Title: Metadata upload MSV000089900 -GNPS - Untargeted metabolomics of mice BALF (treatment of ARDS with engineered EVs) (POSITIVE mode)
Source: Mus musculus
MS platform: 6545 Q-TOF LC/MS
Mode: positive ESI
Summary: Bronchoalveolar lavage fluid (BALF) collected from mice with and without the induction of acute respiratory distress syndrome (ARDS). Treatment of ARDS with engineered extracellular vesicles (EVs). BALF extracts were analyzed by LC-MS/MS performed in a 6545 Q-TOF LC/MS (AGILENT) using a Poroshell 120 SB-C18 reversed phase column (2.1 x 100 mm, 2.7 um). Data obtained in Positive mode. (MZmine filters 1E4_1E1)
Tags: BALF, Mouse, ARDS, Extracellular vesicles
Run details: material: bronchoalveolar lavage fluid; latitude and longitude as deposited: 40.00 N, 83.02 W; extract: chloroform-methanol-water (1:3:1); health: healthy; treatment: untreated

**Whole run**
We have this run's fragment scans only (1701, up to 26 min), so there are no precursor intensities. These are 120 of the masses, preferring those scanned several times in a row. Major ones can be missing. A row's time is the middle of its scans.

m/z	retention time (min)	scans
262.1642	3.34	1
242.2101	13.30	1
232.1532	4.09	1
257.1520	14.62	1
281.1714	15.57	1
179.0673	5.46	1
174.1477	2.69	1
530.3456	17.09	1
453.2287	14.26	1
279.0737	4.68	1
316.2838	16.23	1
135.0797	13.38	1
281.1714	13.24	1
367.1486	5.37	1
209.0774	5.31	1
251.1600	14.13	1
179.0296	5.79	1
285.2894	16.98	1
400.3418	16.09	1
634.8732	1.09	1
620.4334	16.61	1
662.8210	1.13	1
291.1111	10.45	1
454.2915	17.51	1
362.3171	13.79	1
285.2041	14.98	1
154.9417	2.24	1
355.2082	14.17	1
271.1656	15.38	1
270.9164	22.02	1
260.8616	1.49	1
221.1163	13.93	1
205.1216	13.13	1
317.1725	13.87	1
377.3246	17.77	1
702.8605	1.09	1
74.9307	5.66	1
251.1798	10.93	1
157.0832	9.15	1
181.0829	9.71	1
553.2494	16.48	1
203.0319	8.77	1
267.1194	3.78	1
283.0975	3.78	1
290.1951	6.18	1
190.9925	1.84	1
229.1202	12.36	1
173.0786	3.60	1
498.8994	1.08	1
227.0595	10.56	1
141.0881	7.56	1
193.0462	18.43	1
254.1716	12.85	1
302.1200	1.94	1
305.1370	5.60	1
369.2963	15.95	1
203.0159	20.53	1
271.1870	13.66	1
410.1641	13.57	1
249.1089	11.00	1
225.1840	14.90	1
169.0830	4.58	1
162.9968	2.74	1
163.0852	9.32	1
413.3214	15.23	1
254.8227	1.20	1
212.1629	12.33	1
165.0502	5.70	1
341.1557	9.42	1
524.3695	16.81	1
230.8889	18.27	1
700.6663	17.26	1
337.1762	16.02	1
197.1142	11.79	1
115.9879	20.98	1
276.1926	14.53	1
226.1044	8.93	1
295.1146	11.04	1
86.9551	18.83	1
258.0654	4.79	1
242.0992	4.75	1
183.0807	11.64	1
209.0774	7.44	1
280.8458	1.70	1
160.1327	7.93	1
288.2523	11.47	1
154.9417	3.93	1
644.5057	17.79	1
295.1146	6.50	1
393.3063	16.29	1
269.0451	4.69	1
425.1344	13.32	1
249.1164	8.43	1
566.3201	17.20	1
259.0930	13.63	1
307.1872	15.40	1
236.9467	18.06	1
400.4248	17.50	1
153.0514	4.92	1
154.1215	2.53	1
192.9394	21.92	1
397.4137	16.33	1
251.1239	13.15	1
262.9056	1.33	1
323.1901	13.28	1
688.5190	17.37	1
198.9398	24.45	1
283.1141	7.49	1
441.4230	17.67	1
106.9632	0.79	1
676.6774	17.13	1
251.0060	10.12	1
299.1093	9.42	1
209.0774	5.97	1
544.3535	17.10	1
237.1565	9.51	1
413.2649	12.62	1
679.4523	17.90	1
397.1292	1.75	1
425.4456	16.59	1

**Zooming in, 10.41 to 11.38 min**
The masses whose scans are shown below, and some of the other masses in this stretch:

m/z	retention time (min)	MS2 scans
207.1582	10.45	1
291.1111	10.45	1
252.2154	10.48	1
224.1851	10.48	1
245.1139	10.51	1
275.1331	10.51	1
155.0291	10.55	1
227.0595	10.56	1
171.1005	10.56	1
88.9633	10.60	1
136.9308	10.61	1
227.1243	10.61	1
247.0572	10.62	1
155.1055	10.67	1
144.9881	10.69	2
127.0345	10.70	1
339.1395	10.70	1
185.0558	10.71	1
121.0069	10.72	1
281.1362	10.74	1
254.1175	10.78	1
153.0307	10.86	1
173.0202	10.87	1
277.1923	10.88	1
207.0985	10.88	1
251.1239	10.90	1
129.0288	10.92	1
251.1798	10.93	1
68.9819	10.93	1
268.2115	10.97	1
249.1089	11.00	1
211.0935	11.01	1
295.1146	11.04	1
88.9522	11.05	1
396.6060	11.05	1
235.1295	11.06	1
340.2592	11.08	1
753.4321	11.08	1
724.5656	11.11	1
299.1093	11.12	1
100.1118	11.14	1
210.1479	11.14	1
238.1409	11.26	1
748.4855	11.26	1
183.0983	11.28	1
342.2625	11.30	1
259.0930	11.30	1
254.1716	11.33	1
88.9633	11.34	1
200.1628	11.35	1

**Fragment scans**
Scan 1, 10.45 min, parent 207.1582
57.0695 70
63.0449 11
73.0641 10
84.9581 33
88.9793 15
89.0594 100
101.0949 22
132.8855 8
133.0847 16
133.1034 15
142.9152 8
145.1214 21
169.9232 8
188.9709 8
Tentatively Triethylene glycol monobutyl ether, CCCCOCCOCCOCCO (C10H22O4, [M+H]+). Confidence 0.58.
Chance of each structure for C10H22O4 [M+H]+:
Triethylene glycol monobutyl ether, CCCCOCCOCCOCCO (0.58)
not listed (0.42)
Fragment ions:
57.0695: C4H9+ (C6H14O4 lost)
73.0641: C4H9O+ (C6H14O3 lost)
89.0594: C4H9O2+ (C6H14O2 lost)
101.0949: C6H13O+ (C4H10O3 lost)
133.0847: C6H13O3+ (C4H10O lost)
145.1214: C8H17O2+ (C2H6O2 lost)

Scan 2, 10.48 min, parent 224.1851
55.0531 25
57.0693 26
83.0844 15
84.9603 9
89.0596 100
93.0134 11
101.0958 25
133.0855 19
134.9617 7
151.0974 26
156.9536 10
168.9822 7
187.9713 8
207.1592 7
Elutes with scan 1, and the two masses fit one molecule, C10H22O4, as [M+H]+ there and [M+NH4]+ here. [M+NH4]+ of C10H22O4, probably Triethylene glycol monobutyl ether, CCCCOCCOCCOCCO. Confidence 0.71. Likely class: Organooxygen compounds. A better scan would help confirm this.
Chance of each structure for C10H22O4 [M+NH4]+:
Triethylene glycol monobutyl ether, CCCCOCCOCCOCCO (0.71)
not listed (0.29)
Fragment ions:
55.0531: C4H7+
57.0693: C4H9+ (piece *CCCC)
83.0844: C6H11+
89.0596: C4H9O2+ (piece *CCOCCO)
101.0958: C6H13O+ (piece *CCOCCCC)
207.1592: C10H23O4+ (NH3 lost)

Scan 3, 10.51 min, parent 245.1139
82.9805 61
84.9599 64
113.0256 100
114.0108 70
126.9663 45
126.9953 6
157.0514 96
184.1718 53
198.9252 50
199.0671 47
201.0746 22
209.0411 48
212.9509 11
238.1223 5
Comes out with scan 2, and the two masses fit one molecule, C10H22O4, as [M+NH4]+ there and [M+K]+ here. So this ion is probably C10H22KO4+.

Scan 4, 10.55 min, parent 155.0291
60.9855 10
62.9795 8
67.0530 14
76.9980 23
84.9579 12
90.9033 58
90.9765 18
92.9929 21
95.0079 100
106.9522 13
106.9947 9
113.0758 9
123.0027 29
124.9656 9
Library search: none. No formula scored well. Neutral losses: CH4O to 123.0027, C2H4O2 to 95.0079.

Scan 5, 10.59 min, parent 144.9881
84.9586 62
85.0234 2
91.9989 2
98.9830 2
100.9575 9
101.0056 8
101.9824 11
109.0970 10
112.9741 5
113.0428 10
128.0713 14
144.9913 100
Likely inorganic or metal-containing ion. Confidence 0.80.

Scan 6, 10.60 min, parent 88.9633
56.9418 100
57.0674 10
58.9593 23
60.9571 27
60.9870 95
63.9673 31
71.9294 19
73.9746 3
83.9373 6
Likely inorganic or metal-containing ion. Confidence 0.80.

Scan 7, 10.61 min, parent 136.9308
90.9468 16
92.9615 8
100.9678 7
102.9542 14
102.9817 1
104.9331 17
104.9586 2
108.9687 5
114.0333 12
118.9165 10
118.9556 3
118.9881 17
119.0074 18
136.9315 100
Likely inorganic or metal-containing ion. Confidence 0.65.

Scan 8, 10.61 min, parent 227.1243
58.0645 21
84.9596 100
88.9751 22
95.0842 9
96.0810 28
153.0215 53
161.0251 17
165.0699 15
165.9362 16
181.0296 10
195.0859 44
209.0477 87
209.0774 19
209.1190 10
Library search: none. No formula scored well.

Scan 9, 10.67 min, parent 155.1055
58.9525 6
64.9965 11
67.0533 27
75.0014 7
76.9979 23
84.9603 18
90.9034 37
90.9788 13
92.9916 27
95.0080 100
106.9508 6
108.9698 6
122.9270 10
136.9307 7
Ion formula probably C9H15O2+. Some main peaks are unassigned, so the spectrum may be mixed.

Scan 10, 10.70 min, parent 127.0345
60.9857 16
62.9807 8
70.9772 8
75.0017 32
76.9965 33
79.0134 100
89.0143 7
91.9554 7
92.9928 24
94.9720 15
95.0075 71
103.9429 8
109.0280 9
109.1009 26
Likely magnesium adduct ion: MgC3H7N2O2+. Confidence 0.71.

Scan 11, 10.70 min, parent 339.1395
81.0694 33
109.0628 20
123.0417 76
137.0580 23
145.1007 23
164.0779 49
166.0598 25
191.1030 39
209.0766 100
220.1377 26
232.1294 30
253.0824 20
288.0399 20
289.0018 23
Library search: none. No formula scored well.

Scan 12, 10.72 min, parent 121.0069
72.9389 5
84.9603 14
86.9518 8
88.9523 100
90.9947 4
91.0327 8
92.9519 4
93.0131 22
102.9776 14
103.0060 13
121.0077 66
Likely inorganic or metal-containing ion. A better scan would help confirm this. Confidence 0.77.

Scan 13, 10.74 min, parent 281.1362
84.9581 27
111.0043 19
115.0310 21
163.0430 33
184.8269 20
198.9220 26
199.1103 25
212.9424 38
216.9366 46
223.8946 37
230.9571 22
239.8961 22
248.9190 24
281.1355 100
Ion formula probably C15H21O5+. The call may need more than this one scan. Some main peaks are unassigned, so the spectrum may be mixed.

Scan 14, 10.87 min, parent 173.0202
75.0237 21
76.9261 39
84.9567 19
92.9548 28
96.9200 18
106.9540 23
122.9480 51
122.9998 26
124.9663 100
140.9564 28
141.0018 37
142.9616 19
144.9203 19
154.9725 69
Likely inorganic or metal-containing ion. Confidence 0.65.

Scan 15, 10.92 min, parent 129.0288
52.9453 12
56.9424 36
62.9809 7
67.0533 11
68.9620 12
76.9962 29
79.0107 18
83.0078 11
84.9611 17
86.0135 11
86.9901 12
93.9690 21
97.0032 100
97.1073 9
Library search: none. No formula scored well. Neutral losses: CH4O to 97.0032.

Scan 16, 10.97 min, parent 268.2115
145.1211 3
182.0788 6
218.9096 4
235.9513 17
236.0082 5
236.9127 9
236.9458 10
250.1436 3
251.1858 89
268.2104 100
Ion formula probably C12H30NO5+. Another ion of the same compound would help confirm this. Confidence 0.59.
Fragment ions:
251.1858: C12H27O5+ (NH3 lost)
268.2104: C12H30NO5+ precursor

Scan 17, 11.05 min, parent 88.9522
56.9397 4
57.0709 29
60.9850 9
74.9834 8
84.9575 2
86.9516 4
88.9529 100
Likely inorganic or metal-containing ion. Confidence 0.80.

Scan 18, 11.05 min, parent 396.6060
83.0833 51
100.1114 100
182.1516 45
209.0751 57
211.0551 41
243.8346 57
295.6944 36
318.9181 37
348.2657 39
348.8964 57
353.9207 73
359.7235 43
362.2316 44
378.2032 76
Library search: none. No formula scored well.

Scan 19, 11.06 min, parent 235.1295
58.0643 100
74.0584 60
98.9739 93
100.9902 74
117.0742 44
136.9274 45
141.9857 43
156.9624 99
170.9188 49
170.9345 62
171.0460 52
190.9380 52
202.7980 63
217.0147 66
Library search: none. No formula scored well.

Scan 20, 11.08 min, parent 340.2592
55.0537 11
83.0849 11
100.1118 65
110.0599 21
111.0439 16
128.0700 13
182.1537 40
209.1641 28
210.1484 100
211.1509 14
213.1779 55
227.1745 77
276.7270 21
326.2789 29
Ion formula probably C18H34N3O3+. Confidence 0.50.
Fragment ions:
55.0537: C4H7+
83.0849: C6H11+
100.1118: C6H14N+
110.0599: C6H8NO+
111.0439: C6H7O2+
128.0700: C6H10NO2+
182.1537: C11H20NO+ (C7H14N2O2 lost)
209.1641: C12H21N2O+ (C6H13NO2 lost)
210.1484: C12H20NO2+ (C6H14N2O lost)
227.1745: C12H23N2O2+ (C6H11NO lost)

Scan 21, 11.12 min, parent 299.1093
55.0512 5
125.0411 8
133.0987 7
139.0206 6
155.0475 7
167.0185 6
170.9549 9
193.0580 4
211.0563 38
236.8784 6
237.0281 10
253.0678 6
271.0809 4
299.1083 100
[M+Na]+ of C12H20O7; a weak lead is Triethyl citrate, CCOC(=O)CC(O)(CC(=O)OCC)C(=O)OCC or something close to it. Confidence 0.60. Likely class: Carboxylic acids and derivatives.
Chance of each structure for C12H20O7 [M+Na]+:
Triethyl citrate, CCOC(=O)CC(O)(CC(=O)OCC)C(=O)OCC (0.47)
not listed (0.53)
Fragment ions:
155.0475: C11H7O+
167.0185: C4H7O7+ (C8H13Na lost)
211.0563: C8H12NaO5+ (C4H8O2 lost)
253.0678: C10H14NaO6+ (C2H6O lost)
299.1083: C12H20NaO7+ precursor

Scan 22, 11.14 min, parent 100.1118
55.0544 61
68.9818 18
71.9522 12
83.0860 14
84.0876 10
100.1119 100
The ion is C6H14N+. Confidence 1.00. Likely class: Organonitrogen compounds.
Fragment ions:
55.0544: C4H7+ (C2H7N lost)
83.0860: C6H11+ (NH3 lost)
100.1119: C6H14N+ precursor

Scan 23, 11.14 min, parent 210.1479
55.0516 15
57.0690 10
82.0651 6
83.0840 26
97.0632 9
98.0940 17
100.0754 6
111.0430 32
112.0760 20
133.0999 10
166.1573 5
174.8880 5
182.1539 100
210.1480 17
The ion is C12H20NO2+. Confidence 1.00.
Fragment ions:
57.0690: C4H9+ (C8H11NO2 lost)
82.0651: C5H8N+ (C7H12O2 lost)
100.0754: C5H10NO+ (C7H10O lost)
111.0430: C6H7O2+ (C6H13N lost)
112.0760: C6H10NO+ (C6H10O lost)
133.0999: C10H13+ (C2H7NO2 lost)
182.1539: C11H20NO+ (CO lost)
210.1480: C12H20NO2+ precursor

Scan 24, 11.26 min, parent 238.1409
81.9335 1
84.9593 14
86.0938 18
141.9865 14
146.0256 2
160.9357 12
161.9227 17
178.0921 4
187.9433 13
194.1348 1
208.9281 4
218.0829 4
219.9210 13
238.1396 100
The ion is C11H21NNaO3+. Another ion of the same compound would help confirm this. Some main peaks are unassigned, so the spectrum may be mixed.

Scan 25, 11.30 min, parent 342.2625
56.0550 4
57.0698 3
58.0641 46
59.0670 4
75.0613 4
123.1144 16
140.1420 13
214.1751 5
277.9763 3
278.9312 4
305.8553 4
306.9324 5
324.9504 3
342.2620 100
Ion formula probably C19H36NO4+. Confidence 0.75.
Fragment ions:
57.0698: C4H9+
58.0641: C3H8N+
140.1420: C9H18N+
342.2620: C19H36NO4+ precursor

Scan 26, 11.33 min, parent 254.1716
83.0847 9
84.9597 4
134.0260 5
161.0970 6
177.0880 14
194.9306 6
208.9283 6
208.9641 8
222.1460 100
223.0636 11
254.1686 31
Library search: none. No formula scored well. Neutral losses: CH4O to 222.1460.

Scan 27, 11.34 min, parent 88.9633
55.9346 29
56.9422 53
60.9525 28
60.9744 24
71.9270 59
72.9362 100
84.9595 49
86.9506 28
Likely inorganic or metal-containing ion. Confidence 0.80.

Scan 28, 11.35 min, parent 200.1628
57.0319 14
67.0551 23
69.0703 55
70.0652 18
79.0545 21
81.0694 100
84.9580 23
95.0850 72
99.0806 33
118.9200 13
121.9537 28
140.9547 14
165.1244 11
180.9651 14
Ion formula probably C11H22NO2+. Confidence 0.68.
Fragment ions:
69.0703: C5H9+ (C6H13NO2 lost)
70.0652: C4H8N+ (C7H14O2 lost)
79.0545: C6H7+
81.0694: C6H9+ (C5H13NO2 lost)
95.0850: C7H11+ (C4H11NO2 lost)
99.0806: C6H11O+ (C5H11NO lost)

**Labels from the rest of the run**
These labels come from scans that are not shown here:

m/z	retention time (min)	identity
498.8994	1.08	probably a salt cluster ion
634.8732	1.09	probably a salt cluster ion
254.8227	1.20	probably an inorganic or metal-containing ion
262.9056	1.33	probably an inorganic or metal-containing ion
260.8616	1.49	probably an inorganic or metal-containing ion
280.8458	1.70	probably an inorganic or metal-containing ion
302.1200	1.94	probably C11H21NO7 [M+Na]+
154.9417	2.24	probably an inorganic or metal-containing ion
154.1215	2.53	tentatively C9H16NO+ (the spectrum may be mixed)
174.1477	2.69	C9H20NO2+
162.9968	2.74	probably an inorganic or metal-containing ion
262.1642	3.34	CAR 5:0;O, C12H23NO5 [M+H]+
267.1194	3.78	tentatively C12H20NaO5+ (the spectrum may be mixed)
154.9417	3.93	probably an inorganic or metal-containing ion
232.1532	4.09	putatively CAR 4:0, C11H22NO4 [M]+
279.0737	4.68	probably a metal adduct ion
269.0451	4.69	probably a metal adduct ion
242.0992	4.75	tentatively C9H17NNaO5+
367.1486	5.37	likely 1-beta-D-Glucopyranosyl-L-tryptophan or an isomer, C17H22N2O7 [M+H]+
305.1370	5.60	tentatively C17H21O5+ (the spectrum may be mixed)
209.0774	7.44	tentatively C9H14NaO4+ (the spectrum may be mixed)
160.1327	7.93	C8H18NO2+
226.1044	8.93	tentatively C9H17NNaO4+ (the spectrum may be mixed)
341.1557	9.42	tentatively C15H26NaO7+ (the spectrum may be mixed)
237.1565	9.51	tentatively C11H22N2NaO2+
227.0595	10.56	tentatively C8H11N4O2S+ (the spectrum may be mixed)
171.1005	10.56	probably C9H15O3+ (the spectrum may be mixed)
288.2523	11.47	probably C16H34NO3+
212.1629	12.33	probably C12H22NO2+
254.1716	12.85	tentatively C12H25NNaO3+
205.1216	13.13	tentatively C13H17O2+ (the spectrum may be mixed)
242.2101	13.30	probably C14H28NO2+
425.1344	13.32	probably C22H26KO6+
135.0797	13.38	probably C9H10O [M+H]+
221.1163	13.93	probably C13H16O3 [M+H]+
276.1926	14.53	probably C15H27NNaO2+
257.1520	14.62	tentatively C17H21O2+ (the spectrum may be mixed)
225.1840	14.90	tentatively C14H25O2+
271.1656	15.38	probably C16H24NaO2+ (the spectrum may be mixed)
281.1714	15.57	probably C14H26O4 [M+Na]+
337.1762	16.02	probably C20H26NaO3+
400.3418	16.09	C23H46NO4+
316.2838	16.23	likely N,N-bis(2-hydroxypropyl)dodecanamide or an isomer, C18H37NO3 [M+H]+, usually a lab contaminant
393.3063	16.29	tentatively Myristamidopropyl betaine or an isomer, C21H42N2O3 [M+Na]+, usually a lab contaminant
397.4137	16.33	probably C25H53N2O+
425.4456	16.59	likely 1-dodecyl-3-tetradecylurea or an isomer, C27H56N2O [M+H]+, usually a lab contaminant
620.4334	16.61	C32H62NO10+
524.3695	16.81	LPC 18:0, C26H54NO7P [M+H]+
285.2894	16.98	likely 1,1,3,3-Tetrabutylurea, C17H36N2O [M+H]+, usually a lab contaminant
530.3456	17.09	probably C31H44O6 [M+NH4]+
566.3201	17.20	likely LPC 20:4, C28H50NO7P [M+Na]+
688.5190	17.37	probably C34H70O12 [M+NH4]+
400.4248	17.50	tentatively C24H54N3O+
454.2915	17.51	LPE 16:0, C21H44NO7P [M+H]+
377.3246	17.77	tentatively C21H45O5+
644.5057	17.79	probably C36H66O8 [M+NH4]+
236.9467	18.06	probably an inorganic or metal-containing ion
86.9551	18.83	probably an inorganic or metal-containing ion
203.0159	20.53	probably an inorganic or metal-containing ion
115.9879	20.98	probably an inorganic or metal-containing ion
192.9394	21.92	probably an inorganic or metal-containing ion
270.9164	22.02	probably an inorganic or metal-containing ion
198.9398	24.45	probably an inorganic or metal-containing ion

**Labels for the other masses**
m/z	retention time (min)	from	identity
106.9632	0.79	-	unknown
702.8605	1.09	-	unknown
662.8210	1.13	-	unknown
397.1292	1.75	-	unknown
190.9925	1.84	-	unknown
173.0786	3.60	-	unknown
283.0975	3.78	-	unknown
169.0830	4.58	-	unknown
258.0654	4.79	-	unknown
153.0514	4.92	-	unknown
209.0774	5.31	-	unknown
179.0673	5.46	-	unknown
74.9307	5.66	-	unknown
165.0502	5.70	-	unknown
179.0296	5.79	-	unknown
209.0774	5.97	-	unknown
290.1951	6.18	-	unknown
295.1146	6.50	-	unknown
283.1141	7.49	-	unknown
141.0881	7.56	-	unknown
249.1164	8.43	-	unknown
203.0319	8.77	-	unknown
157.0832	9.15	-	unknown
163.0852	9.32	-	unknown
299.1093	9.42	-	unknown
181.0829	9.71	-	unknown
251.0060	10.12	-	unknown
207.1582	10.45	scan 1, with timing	probably [M+H]+ of the molecule that gives 224.1851 (likely Triethylene glycol monobutyl ether), usually a lab contaminant
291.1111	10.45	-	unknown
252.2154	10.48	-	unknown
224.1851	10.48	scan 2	likely Triethylene glycol monobutyl ether, C10H22O4 [M+NH4]+, usually a lab contaminant
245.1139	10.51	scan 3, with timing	probably [M+K]+ of the molecule that gives 224.1851 (likely Triethylene glycol monobutyl ether), usually a lab contaminant
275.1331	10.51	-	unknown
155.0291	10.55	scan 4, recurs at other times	unknown (perhaps background, or a peak's tail)
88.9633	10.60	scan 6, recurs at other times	probably an inorganic or metal-containing ion (perhaps background, or a peak's tail)
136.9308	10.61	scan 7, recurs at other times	probably an inorganic or metal-containing ion (perhaps background, or a peak's tail)
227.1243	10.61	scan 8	unknown
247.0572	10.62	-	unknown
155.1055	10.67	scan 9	tentatively C9H15O2+ (the spectrum may be mixed)
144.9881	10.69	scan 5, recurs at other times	probably an inorganic or metal-containing ion (perhaps background, or a peak's tail)
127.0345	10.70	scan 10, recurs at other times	probably a magnesium adduct ion (perhaps background, or a peak's tail)
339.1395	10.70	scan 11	unknown
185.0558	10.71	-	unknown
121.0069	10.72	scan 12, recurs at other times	probably an inorganic or metal-containing ion (perhaps background, or a peak's tail)
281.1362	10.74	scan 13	tentatively C15H21O5+ (the spectrum may be mixed)
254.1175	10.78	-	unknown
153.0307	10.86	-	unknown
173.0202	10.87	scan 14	probably an inorganic or metal-containing ion
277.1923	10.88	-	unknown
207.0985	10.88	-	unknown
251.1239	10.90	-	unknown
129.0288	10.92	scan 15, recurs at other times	unknown (perhaps background, or a peak's tail)
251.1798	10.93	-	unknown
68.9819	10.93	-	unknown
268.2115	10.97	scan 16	tentatively C12H30NO5+
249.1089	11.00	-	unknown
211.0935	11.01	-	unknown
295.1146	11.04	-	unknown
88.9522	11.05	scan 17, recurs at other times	probably an inorganic or metal-containing ion (perhaps background, or a peak's tail)
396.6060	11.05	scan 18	unknown
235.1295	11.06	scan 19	unknown
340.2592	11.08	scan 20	tentatively C18H34N3O3+
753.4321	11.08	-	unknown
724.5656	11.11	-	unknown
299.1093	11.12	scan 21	tentatively Triethyl citrate or an isomer, C12H20O7 [M+Na]+, usually a lab contaminant
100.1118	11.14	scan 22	C6H14N+
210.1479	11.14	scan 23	C12H20NO2+
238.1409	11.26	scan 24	probably C11H21NNaO3+ (the spectrum may be mixed)
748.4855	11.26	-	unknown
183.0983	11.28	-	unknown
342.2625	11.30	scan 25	tentatively C19H36NO4+
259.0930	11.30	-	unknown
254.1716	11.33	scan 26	unknown
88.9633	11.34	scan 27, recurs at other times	probably an inorganic or metal-containing ion (perhaps background, or a peak's tail)
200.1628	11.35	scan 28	tentatively C11H22NO2+
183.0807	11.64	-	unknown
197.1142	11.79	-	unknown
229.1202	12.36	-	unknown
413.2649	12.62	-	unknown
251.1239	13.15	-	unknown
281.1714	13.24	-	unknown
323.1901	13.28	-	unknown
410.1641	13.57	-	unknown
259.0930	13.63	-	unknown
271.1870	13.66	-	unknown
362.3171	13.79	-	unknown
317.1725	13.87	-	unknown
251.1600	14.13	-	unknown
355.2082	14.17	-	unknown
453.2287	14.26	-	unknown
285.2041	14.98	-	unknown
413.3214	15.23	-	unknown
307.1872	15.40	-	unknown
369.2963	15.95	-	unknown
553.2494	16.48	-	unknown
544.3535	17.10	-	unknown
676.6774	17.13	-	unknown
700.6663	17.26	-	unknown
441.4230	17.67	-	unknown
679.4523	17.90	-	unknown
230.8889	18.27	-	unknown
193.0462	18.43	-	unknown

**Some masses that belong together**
- At 10.48 min, 3 masses probably come from one molecule, likely Triethylene glycol monobutyl ether (C10H22O4), usually a lab contaminant: 224.1851 [M+NH4]+, 207.1582 [M+H]+ and 245.1139 [M+K]+.